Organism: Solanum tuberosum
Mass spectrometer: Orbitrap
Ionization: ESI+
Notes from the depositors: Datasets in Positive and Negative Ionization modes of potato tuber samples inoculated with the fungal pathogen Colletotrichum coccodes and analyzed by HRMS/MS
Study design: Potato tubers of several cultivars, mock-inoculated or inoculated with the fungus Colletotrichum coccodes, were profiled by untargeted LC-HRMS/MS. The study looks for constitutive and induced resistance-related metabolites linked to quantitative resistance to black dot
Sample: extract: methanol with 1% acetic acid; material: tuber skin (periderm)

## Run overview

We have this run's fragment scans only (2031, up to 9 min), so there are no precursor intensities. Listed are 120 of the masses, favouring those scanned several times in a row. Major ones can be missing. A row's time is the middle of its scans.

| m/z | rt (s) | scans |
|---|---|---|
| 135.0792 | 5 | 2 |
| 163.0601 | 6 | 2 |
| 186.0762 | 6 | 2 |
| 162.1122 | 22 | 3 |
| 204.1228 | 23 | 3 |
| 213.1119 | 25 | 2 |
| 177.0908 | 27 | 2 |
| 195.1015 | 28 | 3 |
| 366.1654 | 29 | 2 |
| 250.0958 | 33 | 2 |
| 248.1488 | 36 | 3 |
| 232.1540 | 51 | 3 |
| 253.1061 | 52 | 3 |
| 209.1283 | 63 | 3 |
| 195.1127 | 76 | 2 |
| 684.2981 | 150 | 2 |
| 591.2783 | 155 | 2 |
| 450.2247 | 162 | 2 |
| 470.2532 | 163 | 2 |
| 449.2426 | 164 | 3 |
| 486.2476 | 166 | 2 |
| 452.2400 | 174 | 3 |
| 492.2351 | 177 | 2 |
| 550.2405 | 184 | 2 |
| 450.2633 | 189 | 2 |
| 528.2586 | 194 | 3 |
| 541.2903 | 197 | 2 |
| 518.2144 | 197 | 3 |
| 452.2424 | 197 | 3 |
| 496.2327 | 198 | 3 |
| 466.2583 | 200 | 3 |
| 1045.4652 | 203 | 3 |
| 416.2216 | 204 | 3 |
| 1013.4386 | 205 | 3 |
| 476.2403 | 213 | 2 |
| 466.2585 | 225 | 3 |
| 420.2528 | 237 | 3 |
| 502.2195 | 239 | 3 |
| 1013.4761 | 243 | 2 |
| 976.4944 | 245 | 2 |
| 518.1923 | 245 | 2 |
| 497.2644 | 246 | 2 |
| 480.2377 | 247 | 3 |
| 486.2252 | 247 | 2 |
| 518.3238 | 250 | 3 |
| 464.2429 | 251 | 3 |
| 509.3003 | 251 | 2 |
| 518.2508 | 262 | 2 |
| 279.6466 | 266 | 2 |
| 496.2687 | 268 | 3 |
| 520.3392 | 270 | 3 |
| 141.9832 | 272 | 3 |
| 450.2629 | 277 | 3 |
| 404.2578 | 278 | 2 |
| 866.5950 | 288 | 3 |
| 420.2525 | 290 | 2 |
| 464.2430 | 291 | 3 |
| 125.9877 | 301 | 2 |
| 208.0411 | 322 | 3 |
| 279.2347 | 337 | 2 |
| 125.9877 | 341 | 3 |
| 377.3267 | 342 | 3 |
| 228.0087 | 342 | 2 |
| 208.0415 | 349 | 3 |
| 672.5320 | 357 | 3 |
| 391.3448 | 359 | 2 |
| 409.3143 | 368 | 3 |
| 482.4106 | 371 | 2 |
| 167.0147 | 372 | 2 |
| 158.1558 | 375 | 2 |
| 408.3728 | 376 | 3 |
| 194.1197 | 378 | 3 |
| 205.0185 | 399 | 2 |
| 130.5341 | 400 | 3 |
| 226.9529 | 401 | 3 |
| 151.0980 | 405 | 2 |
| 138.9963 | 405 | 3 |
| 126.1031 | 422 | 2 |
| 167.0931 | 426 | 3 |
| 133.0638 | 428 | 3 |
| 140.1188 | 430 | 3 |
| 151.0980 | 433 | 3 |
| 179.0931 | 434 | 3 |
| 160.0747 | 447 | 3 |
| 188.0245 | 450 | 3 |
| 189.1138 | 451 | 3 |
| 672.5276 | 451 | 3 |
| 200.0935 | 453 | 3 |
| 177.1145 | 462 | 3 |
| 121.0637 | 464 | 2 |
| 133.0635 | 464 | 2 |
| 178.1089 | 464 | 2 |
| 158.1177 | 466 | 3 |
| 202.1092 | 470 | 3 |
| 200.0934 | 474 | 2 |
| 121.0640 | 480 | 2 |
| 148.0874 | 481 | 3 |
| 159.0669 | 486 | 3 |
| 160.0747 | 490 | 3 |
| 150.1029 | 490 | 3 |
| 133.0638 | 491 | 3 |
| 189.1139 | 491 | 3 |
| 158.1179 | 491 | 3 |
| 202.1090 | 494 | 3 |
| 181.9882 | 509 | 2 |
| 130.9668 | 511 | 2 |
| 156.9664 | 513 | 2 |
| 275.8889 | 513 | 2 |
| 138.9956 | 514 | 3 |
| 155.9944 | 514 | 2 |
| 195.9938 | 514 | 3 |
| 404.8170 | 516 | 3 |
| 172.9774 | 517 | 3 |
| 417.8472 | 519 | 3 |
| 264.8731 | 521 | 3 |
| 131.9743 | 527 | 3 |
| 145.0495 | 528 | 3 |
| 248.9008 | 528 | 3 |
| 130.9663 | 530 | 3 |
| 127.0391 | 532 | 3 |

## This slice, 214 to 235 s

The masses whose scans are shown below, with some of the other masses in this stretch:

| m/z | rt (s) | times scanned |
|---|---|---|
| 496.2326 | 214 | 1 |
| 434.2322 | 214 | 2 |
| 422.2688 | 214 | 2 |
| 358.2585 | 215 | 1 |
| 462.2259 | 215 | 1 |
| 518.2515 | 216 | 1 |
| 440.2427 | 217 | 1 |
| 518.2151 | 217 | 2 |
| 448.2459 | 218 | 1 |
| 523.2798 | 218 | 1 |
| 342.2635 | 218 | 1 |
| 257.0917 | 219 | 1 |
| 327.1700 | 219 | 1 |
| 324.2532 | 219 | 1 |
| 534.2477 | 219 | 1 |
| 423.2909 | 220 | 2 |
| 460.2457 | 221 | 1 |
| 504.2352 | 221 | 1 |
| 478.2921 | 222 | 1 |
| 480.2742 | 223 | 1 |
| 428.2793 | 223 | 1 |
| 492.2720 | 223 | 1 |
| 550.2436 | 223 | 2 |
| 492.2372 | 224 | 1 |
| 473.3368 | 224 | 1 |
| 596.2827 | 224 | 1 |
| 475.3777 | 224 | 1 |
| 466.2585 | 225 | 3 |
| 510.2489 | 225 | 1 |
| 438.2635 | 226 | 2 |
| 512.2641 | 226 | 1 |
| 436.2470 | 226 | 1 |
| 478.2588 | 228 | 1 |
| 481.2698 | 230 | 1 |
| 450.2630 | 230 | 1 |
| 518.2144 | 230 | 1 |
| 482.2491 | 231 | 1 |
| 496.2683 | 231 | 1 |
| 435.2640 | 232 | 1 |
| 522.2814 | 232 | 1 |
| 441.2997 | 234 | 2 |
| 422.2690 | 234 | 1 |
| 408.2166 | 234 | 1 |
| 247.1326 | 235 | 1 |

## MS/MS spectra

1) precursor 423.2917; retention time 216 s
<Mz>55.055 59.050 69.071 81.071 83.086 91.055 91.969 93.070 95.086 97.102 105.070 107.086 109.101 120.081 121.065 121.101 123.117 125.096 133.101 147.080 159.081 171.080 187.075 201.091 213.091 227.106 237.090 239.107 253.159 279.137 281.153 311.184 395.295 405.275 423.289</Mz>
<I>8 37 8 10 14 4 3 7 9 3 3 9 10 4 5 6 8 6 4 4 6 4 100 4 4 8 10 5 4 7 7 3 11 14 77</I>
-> Fragments with one fitting formula: 125.096 C8H13O+, 123.117 C9H15+, 121.101 C9H13+, 109.101 C8H13+, 107.086 C8H11+, 95.086 C7H11+, 93.070 C7H9+, 83.086 C6H11+, 81.071 C6H9+, 69.071 C5H9+.

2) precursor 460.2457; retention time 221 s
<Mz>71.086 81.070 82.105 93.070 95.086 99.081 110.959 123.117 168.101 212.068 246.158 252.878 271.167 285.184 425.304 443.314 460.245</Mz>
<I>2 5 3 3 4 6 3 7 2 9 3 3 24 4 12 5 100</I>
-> Ion formula C27H35NNaO4+; adduct and structure open. Another ion of the same compound would help confirm this.
Fragment ions:
- 71.086 = C5H11+
- 81.070 = C6H9+
- 93.070 = C7H9+
- 95.086 = C7H11+
- 99.081 = C6H11O+
- 123.117 = C9H15+
- 271.167 = C16H24NaO2+ (loss of C11H11NO2)
- 285.184 = C17H26NaO2+ (loss of C10H9NO2)
- 460.245 = C27H35NNaO4+ (precursor)

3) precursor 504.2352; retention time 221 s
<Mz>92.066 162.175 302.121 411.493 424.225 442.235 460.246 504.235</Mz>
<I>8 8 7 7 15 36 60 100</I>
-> C28H35NNaO6+; most likely C28H35NO6 as [M+Na]+. No structure assigned.
Fragment ions:
- 424.225 = C27H31NNaO2+ (loss of CH4O4)
- 442.235 = C27H33NNaO3+ (loss of CH2O3)
- 460.246 = C27H35NNaO4+ (loss of CO2)
- 504.235 = C28H35NNaO6+ (precursor)

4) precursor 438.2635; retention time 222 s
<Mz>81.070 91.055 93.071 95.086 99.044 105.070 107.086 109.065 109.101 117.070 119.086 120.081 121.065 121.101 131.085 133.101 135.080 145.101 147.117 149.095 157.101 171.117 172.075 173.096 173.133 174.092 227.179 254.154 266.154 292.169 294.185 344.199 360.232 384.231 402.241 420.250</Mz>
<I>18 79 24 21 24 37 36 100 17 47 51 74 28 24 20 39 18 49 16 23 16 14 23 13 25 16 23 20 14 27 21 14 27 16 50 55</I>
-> Ion formula C27H36NO4+; adduct and structure open.
Fragment ions:
- 81.070 = C6H9+
- 91.055 = C7H7+
- 93.071 = C7H9+
- 95.086 = C7H11+
- 99.044 = C5H7O2+
- 105.070 = C8H9+
- 107.086 = C8H11+
- 109.065 = C7H9O+
- 109.101 = C8H13+
- 117.070 = C9H9+
- 119.086 = C9H11+
- 120.081 = C8H10N+
- 121.065 = C8H9O+
- 121.101 = C9H13+
- 131.085 = C10H11+
- 133.101 = C10H13+
- 135.080 = C9H11O+
- 145.101 = C11H13+
- 147.117 = C11H15+
- 149.095 = C10H13O+
- 157.101 = C12H13+
- 171.117 = C13H15+
- 173.096 = C12H13O+
- 173.133 = C13H17+
- 174.092 = C11H12NO+
- 227.179 = C17H23+
- 254.154 = C17H20NO+ (loss of C10H16O3)
- 266.154 = C18H20NO+ (loss of C9H16O3)
- 294.185 = C20H24NO+ (loss of C7H12O3)
- 344.199 = C21H28O4+•
- 360.232 = C25H30NO+ (loss of C2H6O3)
- 384.231 = C24H32O4+•

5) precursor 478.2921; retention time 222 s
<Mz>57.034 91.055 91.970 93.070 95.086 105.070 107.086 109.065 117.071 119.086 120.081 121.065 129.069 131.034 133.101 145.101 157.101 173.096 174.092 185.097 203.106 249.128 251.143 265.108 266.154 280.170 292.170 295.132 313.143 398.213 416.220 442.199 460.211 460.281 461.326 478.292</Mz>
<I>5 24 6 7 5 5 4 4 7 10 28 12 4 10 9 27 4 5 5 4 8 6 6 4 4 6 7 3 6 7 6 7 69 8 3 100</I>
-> Ion formula probably C28H41NNaO4+. Another ion of the same compound would help confirm this.
Fragment ions:
- 57.034 = C3H5O+
- 91.055 = C7H7+
- 93.070 = C7H9+
- 95.086 = C7H11+
- 105.070 = C8H9+
- 107.086 = C8H11+
- 109.065 = C7H9O+
- 117.071 = C9H9+
- 119.086 = C9H11+
- 120.081 = C8H10N+
- 121.065 = C8H9O+
- 129.069 = C10H9+
- 131.034 = C5H7O4+
- 133.101 = C10H13+
- 145.101 = C11H13+
- 157.101 = C12H13+
- 173.096 = C12H13O+
- 174.092 = C11H12NO+
- 185.097 = C13H13O+
- 249.128 = C18H17O+
- 251.143 = C18H19O+
- 266.154 = C18H20NO+
- 280.170 = C19H22NO+ (loss of C9H19NaO3)
- 292.170 = C20H22NO+
- 295.132 = C17H20NaO3+ (loss of C11H21NO)
- 313.143 = C17H22NaO4+ (loss of C11H19N)
- 478.292 = C28H41NNaO4+ (precursor)

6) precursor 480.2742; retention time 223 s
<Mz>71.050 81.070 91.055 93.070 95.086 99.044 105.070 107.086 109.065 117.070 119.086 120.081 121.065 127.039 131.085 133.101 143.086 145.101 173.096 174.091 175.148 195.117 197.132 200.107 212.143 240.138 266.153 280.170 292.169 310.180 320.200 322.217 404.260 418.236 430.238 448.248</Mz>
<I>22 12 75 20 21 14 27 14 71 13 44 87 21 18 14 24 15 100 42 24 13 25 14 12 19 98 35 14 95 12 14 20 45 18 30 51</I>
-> Ion formula C29H38NO5+; adduct and structure open.
Fragment ions:
- 71.050 = C4H7O+
- 81.070 = C6H9+
- 91.055 = C7H7+
- 93.070 = C7H9+
- 95.086 = C7H11+
- 99.044 = C5H7O2+
- 105.070 = C8H9+
- 107.086 = C8H11+
- 109.065 = C7H9O+
- 117.070 = C9H9+
- 119.086 = C9H11+
- 120.081 = C8H10N+
- 121.065 = C8H9O+
- 127.039 = C6H7O3+
- 131.085 = C10H11+
- 133.101 = C10H13+
- 143.086 = C11H11+
- 145.101 = C11H13+
- 173.096 = C12H13O+
- 174.091 = C11H12NO+
- 175.148 = C13H19+
- 195.117 = C15H15+
- 197.132 = C15H17+
- 200.107 = C13H14NO+
- 212.143 = C15H18N+
- 280.170 = C19H22NO+
- 292.169 = C20H22NO+ (loss of C9H16O4)
- 310.180 = C20H24NO2+ (loss of C9H14O3)
- 320.200 = C19H28O4+•
- 322.217 = C22H28NO+ (loss of C7H10O4)
- 404.260 = C27H34NO2+ (loss of C2H4O3)
- 430.238 = C28H32NO3+
- 448.248 = C28H34NO4+ (loss of CH4O)

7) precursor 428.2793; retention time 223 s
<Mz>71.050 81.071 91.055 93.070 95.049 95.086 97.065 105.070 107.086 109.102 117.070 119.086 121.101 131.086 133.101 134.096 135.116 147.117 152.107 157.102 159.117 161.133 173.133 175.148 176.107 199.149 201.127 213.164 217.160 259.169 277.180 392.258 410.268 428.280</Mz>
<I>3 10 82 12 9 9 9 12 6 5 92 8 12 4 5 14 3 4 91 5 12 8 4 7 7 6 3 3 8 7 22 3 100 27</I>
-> Ion formula C26H38NO4+; adduct and structure open.
Fragment ions:
- 81.071 = C6H9+
- 91.055 = C7H7+
- 93.070 = C7H9+
- 95.049 = C6H7O+
- 95.086 = C7H11+
- 97.065 = C6H9O+
- 105.070 = C8H9+
- 107.086 = C8H11+
- 109.102 = C8H13+
- 117.070 = C9H9+
- 119.086 = C9H11+
- 121.101 = C9H13+
- 131.086 = C10H11+
- 133.101 = C10H13+
- 134.096 = C9H12N+
- 147.117 = C11H15+
- 152.107 = C9H14NO+
- 157.102 = C12H13+
- 159.117 = C12H15+
- 161.133 = C12H17+
- 173.133 = C13H17+
- 175.148 = C13H19+
- 176.107 = C11H14NO+
- 199.149 = C15H19+
- 217.160 = C15H21O+
- 259.169 = C17H23O2+ (loss of C9H15NO2)
- 277.180 = C17H25O3+ (loss of C9H13NO)
- 410.268 = C26H36NO3+ (loss of H2O)
- 428.280 = C26H38NO4+ (precursor)

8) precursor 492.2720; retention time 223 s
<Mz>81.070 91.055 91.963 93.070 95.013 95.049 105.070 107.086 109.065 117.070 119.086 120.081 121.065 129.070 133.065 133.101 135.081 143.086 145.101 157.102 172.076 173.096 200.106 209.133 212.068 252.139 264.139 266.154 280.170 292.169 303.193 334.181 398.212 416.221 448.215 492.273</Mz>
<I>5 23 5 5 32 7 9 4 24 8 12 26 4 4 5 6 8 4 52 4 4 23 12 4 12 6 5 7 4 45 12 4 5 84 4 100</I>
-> Fragments with one fitting formula: 145.101 C11H13+, 135.081 C9H11O+, 133.101 C10H13+, 120.081 C8H10N+, 119.086 C9H11+, 117.070 C9H9+, 109.065 C7H9O+, 105.070 C8H9+, 95.049 C6H7O+, 95.013 C5H3O2+, 93.070 C7H9+, 91.055 C7H7+, 81.070 C6H9+. Possible markers: 120.081 (phenylalanine immonium), 91.055 (benzyl or tropylium).

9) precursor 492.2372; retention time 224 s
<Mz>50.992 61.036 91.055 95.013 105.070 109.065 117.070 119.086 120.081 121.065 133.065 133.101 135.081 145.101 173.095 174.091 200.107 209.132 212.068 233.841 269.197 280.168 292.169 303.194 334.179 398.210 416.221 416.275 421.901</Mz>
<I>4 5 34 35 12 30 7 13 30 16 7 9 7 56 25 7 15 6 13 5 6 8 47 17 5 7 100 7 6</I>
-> Ion formula C29H34NO6+; adduct and structure open. Another ion of the same compound would help confirm this.
Fragment ions:
- 91.055 = C7H7+
- 95.013 = C5H3O2+
- 105.070 = C8H9+
- 109.065 = C7H9O+
- 117.070 = C9H9+
- 119.086 = C9H11+
- 120.081 = C8H10N+
- 121.065 = C8H9O+
- 133.065 = C9H9O+
- 133.101 = C10H13+
- 135.081 = C9H11O+
- 145.101 = C11H13+
- 174.091 = C11H12NO+
- 200.107 = C13H14NO+
- 212.068 = C10H12O5+•
- 292.169 = C20H22NO+
- 416.221 = C27H30NO3+ (loss of C2H4O3)

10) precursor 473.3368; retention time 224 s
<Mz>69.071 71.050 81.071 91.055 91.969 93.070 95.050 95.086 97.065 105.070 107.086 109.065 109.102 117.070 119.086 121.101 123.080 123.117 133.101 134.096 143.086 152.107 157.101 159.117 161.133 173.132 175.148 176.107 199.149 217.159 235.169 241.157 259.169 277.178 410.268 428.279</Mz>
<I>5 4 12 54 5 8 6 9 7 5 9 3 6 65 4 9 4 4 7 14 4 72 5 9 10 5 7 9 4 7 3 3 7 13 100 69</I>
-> Ion formula probably C28H45N2O4+.
Fragment ions:
- 69.071 = C5H9+
- 71.050 = C4H7O+
- 81.071 = C6H9+
- 91.055 = C7H7+
- 93.070 = C7H9+
- 95.050 = C6H7O+
- 95.086 = C7H11+
- 97.065 = C6H9O+
- 105.070 = C8H9+
- 107.086 = C8H11+
- 109.102 = C8H13+
- 117.070 = C9H9+
- 121.101 = C9H13+
- 123.117 = C9H15+
- 133.101 = C10H13+
- 134.096 = C9H12N+
- 152.107 = C9H14NO+
- 157.101 = C12H13+
- 159.117 = C12H15+
- 161.133 = C12H17+
- 173.132 = C13H17+
- 175.148 = C13H19+
- 176.107 = C11H14NO+
- 199.149 = C15H19+
- 217.159 = C15H21O+
- 259.169 = C17H23O2+
- 428.279 = C26H38NO4+ (loss of C2H7N)

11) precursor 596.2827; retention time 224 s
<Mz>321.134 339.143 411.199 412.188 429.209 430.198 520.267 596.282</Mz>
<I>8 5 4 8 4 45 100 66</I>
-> Ranked ion formulas (unconfirmed): C31H43NNaO9+ 0.48.

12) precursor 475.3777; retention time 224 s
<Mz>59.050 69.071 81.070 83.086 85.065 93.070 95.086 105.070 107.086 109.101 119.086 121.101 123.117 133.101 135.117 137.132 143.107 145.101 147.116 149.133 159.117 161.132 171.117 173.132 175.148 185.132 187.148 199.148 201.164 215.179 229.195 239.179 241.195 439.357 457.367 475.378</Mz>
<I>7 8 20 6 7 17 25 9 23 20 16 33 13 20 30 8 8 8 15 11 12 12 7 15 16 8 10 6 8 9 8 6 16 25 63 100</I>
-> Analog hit: Panaxatriol | CC1(C)CCCC(C)(C2CCC3(C)C2C(O)CC2C4(C)CCC(O)C(C)(C)C4C(O)CC23C)O1 | [M+H-H2O]+ | delta +15.9949 | +O. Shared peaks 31, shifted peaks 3. That gives C30H51O4+. Likely change: an extra oxygen (hydroxylated or oxidized form). The formula is firmer than the structure.
Fragment ions:
- 59.050 = C3H7O+
- 69.071 = C5H9+
- 81.070 = C6H9+
- 83.086 = C6H11+
- 85.065 = C5H9O+
- 93.070 = C7H9+
- 95.086 = C7H11+
- 105.070 = C8H9+
- 107.086 = C8H11+
- 109.101 = C8H13+
- 119.086 = C9H11+
- 121.101 = C9H13+
- 123.117 = C9H15+
- 133.101 = C10H13+
- 135.117 = C10H15+
- 143.107 = C8H15O2+
- 145.101 = C11H13+
- 147.116 = C11H15+
- 149.133 = C11H17+
- 159.117 = C12H15+
- 161.132 = C12H17+
- 171.117 = C13H15+
- 173.132 = C13H17+
- 175.148 = C13H19+
- 185.132 = C14H17+
- 187.148 = C14H19+
- 201.164 = C15H21+
- 215.179 = C16H23+
- 439.357 = C30H47O2+ (loss of 2 H2O)
- 457.367 = C30H49O3+ (loss of H2O)
- 475.378 = C30H51O4+ (precursor)

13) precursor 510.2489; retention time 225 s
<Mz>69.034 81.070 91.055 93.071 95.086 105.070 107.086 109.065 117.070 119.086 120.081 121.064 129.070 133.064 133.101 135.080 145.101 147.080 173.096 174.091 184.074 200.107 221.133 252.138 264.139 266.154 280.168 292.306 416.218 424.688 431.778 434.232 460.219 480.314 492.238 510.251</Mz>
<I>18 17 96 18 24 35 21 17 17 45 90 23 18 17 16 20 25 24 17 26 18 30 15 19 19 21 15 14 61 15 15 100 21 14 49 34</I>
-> Ion formula C29H36NO7+; adduct and structure open.
Fragment ions:
- 69.034 = C4H5O+
- 81.070 = C6H9+
- 91.055 = C7H7+
- 93.071 = C7H9+
- 95.086 = C7H11+
- 105.070 = C8H9+
- 107.086 = C8H11+
- 109.065 = C7H9O+
- 117.070 = C9H9+
- 119.086 = C9H11+
- 120.081 = C8H10N+
- 121.064 = C8H9O+
- 129.070 = C10H9+
- 133.064 = C9H9O+
- 133.101 = C10H13+
- 135.080 = C9H11O+
- 145.101 = C11H13+
- 147.080 = C10H11O+
- 173.096 = C12H13O+
- 174.091 = C11H12NO+
- 200.107 = C13H14NO+
- 221.133 = C17H17+
- 252.138 = C17H18NO+
- 264.139 = C18H18NO+
- 266.154 = C18H20NO+
- 280.168 = C16H24O4+•
- 434.232 = C27H32NO4+ (loss of C2H4O3)
- 492.238 = C29H34NO6+ (loss of H2O)
- 510.251 = C29H36NO7+ (precursor)

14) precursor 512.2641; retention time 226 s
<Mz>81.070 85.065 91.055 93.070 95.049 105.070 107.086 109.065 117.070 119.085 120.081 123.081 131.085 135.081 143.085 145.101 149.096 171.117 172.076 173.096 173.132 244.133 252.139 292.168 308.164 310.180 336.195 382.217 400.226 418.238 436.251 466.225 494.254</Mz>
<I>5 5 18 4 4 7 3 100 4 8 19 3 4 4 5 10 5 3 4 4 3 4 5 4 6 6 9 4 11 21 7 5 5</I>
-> C29H38NO7+; most likely C29H37NO7 as [M+H]+. No structure assigned.
Fragment ions:
- 81.070 = C6H9+
- 85.065 = C5H9O+
- 91.055 = C7H7+
- 105.070 = C8H9+
- 109.065 = C7H9O+
- 117.070 = C9H9+
- 119.085 = C9H11+
- 120.081 = C8H10N+
- 131.085 = C10H11+
- 143.085 = C11H11+
- 145.101 = C11H13+
- 149.096 = C10H13O+
- 252.139 = C17H18NO+
- 310.180 = C20H24NO2+
- 382.217 = C27H28NO+
- 400.226 = C27H30NO2+
- 418.238 = C27H32NO3+ (loss of C2H6O4)
- 436.251 = C27H34NO4+ (loss of C2H4O3)
- 466.225 = C27H32NO6+ (loss of C2H6O)
- 494.254 = C29H36NO6+ (loss of H2O)

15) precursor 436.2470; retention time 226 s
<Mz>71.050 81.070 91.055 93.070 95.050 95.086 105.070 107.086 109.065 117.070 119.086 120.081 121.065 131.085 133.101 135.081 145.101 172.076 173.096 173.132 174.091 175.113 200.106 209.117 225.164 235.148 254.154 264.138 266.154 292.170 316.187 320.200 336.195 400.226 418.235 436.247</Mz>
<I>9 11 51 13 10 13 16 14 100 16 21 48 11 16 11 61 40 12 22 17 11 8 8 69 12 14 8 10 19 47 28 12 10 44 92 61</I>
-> Fragments with one fitting formula: 145.101 C11H13+, 135.081 C9H11O+, 133.101 C10H13+, 131.085 C10H11+, 121.065 C8H9O+, 120.081 C8H10N+, 119.086 C9H11+, 117.070 C9H9+, 109.065 C7H9O+, 107.086 C8H11+, 105.070 C8H9+, 95.086 C7H11+, 95.050 C6H7O+, 93.070 C7H9+, 91.055 C7H7+, 81.070 C6H9+, 71.050 C4H7O+. Possible markers: 120.081 (phenylalanine immonium), 91.055 (benzyl or tropylium).

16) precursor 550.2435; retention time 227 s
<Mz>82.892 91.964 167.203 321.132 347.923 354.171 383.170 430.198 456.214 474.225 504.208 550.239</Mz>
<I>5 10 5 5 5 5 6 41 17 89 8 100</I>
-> C29H37NNaO8+; most likely C29H37NO8 as [M+Na]+. No structure assigned. Likely class: Isoindoles and derivatives.
Fragment ions:
- 321.132 = C15H22NaO6+
- 354.171 = C21H24NO4+ (loss of C8H13NaO4)
- 383.170 = C19H27O8+ (loss of C10H10NNa)
- 430.198 = C25H29NNaO4+ (loss of C4H8O4)
- 456.214 = C27H31NNaO4+ (loss of C2H6O4)
- 474.225 = C27H33NNaO5+ (loss of C2H4O3)
- 550.239 = C29H37NNaO8+ (precursor)
Candidates for C29H37NO8 [M+Na]+, with the chance of each:
- COC(=O)OC12C(=O)NC(Cc3ccccc3)C1C(C)C1(C)OC1C2C=CCC(C)C(=O)C(C)(O)CC=O: 0.41
- Cytochalasin Z19, C=C1C(C)C2C(Cc3ccccc3)NC(=O)C2(OC(=O)OC)C(C=CCC(C)C(=O)C(C)(O)CC=O)C1O: 0.09
- something else: 0.50

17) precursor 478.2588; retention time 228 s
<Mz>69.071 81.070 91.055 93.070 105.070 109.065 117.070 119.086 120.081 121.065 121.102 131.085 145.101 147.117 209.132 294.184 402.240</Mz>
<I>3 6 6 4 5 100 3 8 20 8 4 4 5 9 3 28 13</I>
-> Ion formula C29H36NO5+; adduct and structure open.
Fragment ions:
- 81.070 = C6H9+
- 91.055 = C7H7+
- 105.070 = C8H9+
- 109.065 = C7H9O+
- 119.086 = C9H11+
- 120.081 = C8H10N+
- 121.065 = C8H9O+
- 131.085 = C10H11+
- 145.101 = C11H13+
- 147.117 = C11H15+
- 294.184 = C17H26O4+•
Candidates for C29H35NO5 [M+H]+, with the chance of each:
- Cytochalasin A, C=C1C(C)C2C(Cc3ccccc3)NC(=O)C23OC(=O)C=CC(=O)CCCC(C)CC=CC3C1O: 0.09
- COC(=O)OC12C(=O)NC(Cc3ccccc3)C1C(C)C(C)=CC2C=CCC(C)c1ccc(C)o1 (in silico): 0.03
- something else: 0.88

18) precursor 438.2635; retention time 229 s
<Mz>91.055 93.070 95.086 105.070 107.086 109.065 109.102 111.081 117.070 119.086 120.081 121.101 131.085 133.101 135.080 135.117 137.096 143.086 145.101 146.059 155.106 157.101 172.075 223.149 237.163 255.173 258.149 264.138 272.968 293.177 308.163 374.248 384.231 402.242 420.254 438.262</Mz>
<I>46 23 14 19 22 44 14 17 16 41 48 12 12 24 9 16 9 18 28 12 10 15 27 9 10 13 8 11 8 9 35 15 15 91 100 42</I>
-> Ion formula C27H36NO4+; adduct and structure open.
Fragment ions:
- 91.055 = C7H7+
- 93.070 = C7H9+
- 95.086 = C7H11+
- 105.070 = C8H9+
- 107.086 = C8H11+
- 109.065 = C7H9O+
- 109.102 = C8H13+
- 111.081 = C7H11O+
- 117.070 = C9H9+
- 119.086 = C9H11+
- 120.081 = C8H10N+
- 121.101 = C9H13+
- 131.085 = C10H11+
- 133.101 = C10H13+
- 135.080 = C9H11O+
- 135.117 = C10H15+
- 137.096 = C9H13O+
- 143.086 = C11H11+
- 145.101 = C11H13+
- 157.101 = C12H13+
- 172.075 = C11H10NO+
- 223.149 = C17H19+
- 258.149 = C16H20NO2+ (loss of C11H16O2)
- 264.138 = C18H18NO+ (loss of C9H18O3)
- 374.248 = C26H32NO+ (loss of CH2O2 + H2O)
- 384.231 = C24H32O4+•
- 402.242 = C27H32NO2+ (loss of 2 H2O)
- 420.254 = C27H34NO3+ (loss of H2O)
- 438.262 = C27H36NO4+ (precursor)

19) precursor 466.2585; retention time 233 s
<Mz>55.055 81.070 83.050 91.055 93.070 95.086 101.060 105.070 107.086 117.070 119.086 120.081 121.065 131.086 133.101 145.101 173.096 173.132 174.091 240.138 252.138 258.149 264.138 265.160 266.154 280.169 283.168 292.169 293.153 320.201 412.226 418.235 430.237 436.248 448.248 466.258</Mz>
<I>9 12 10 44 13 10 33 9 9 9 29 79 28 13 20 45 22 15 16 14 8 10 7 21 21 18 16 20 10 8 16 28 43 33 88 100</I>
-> Ion formula probably C28H36NO5+.
Fragment ions:
- 55.055 = C4H7+
- 81.070 = C6H9+
- 83.050 = C5H7O+
- 91.055 = C7H7+
- 93.070 = C7H9+
- 95.086 = C7H11+
- 101.060 = C5H9O2+
- 105.070 = C8H9+
- 107.086 = C8H11+
- 117.070 = C9H9+
- 119.086 = C9H11+
- 120.081 = C8H10N+
- 121.065 = C8H9O+
- 131.086 = C10H11+
- 133.101 = C10H13+
- 145.101 = C11H13+
- 173.096 = C12H13O+
- 240.138 = C16H18NO+
- 252.138 = C17H18NO+
- 258.149 = C16H20NO2+
- 264.138 = C18H18NO+
- 265.160 = C19H21O+
- 266.154 = C18H20NO+
- 280.169 = C19H22NO+ (loss of C9H14O4)
- 292.169 = C20H22NO+ (loss of C8H14O4)
- 293.153 = C20H21O2+ (loss of C8H15NO3)
- 320.201 = C22H26NO+ (loss of C6H10O4)
- 412.226 = C25H32O5+•
- 430.237 = C28H32NO3+ (loss of 2 H2O)
- 436.248 = C27H34NO4+ (loss of CH2O)
- 448.248 = C28H34NO4+ (loss of H2O)
- 466.258 = C28H36NO5+ (precursor)

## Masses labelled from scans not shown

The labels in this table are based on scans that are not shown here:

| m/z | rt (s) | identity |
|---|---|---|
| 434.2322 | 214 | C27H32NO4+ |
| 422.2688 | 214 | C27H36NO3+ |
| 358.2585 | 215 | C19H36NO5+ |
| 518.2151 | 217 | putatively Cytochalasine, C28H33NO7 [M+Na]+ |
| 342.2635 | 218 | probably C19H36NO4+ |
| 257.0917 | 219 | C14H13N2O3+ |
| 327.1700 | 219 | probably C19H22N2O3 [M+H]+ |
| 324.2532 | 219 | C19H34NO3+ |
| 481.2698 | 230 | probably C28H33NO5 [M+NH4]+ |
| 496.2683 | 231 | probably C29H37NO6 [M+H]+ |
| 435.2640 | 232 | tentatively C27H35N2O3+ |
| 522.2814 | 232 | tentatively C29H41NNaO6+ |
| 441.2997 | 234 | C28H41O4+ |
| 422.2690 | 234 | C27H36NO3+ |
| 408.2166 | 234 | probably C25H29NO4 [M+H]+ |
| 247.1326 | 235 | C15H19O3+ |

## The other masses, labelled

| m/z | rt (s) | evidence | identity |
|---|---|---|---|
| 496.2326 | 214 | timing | probably [M+H]+ of the molecule that gives 518.2151 (putatively Cytochalasine) |
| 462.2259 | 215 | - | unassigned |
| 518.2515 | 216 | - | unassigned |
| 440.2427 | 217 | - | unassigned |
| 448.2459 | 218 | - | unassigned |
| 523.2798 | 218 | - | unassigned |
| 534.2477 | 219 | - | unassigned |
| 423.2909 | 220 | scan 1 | unassigned |
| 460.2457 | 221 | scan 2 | probably C27H35NNaO4+ |
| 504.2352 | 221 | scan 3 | probably C28H35NO6 [M+Na]+ |
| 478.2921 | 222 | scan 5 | tentatively C28H41NNaO4+ |
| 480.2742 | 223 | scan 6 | C29H38NO5+ |
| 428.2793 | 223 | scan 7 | C26H38NO4+ |
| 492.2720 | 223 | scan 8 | unassigned |
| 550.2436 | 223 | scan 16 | probably C29H37NO8 [M+Na]+ |
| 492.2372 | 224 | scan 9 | probably C29H34NO6+ |
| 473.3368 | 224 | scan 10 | tentatively C28H45N2O4+ |
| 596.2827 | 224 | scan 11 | unassigned |
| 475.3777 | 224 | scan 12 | C30H51O4+ |
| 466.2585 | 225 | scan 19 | tentatively C28H36NO5+ |
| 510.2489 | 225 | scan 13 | C29H36NO7+ |
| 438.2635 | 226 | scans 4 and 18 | C27H36NO4+ |
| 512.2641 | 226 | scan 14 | probably C29H37NO7 [M+H]+ |
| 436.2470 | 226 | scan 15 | unassigned |
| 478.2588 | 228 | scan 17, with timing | probably [M+H-H2O]+ of the molecule that gives 496.2683 (C29H37NO6) |
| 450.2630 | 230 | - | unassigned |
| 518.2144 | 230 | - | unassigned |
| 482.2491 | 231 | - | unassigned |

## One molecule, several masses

- At 217 s, 2 masses probably come from one molecule, putatively Cytochalasine (C28H33NO7): 518.2151 [M+Na]+ and 496.2326 [M+H]+.
- At 231 s, 2 masses probably come from one molecule, C29H37NO6: 496.2683 [M+H]+ and 478.2588 [M+H-H2O]+.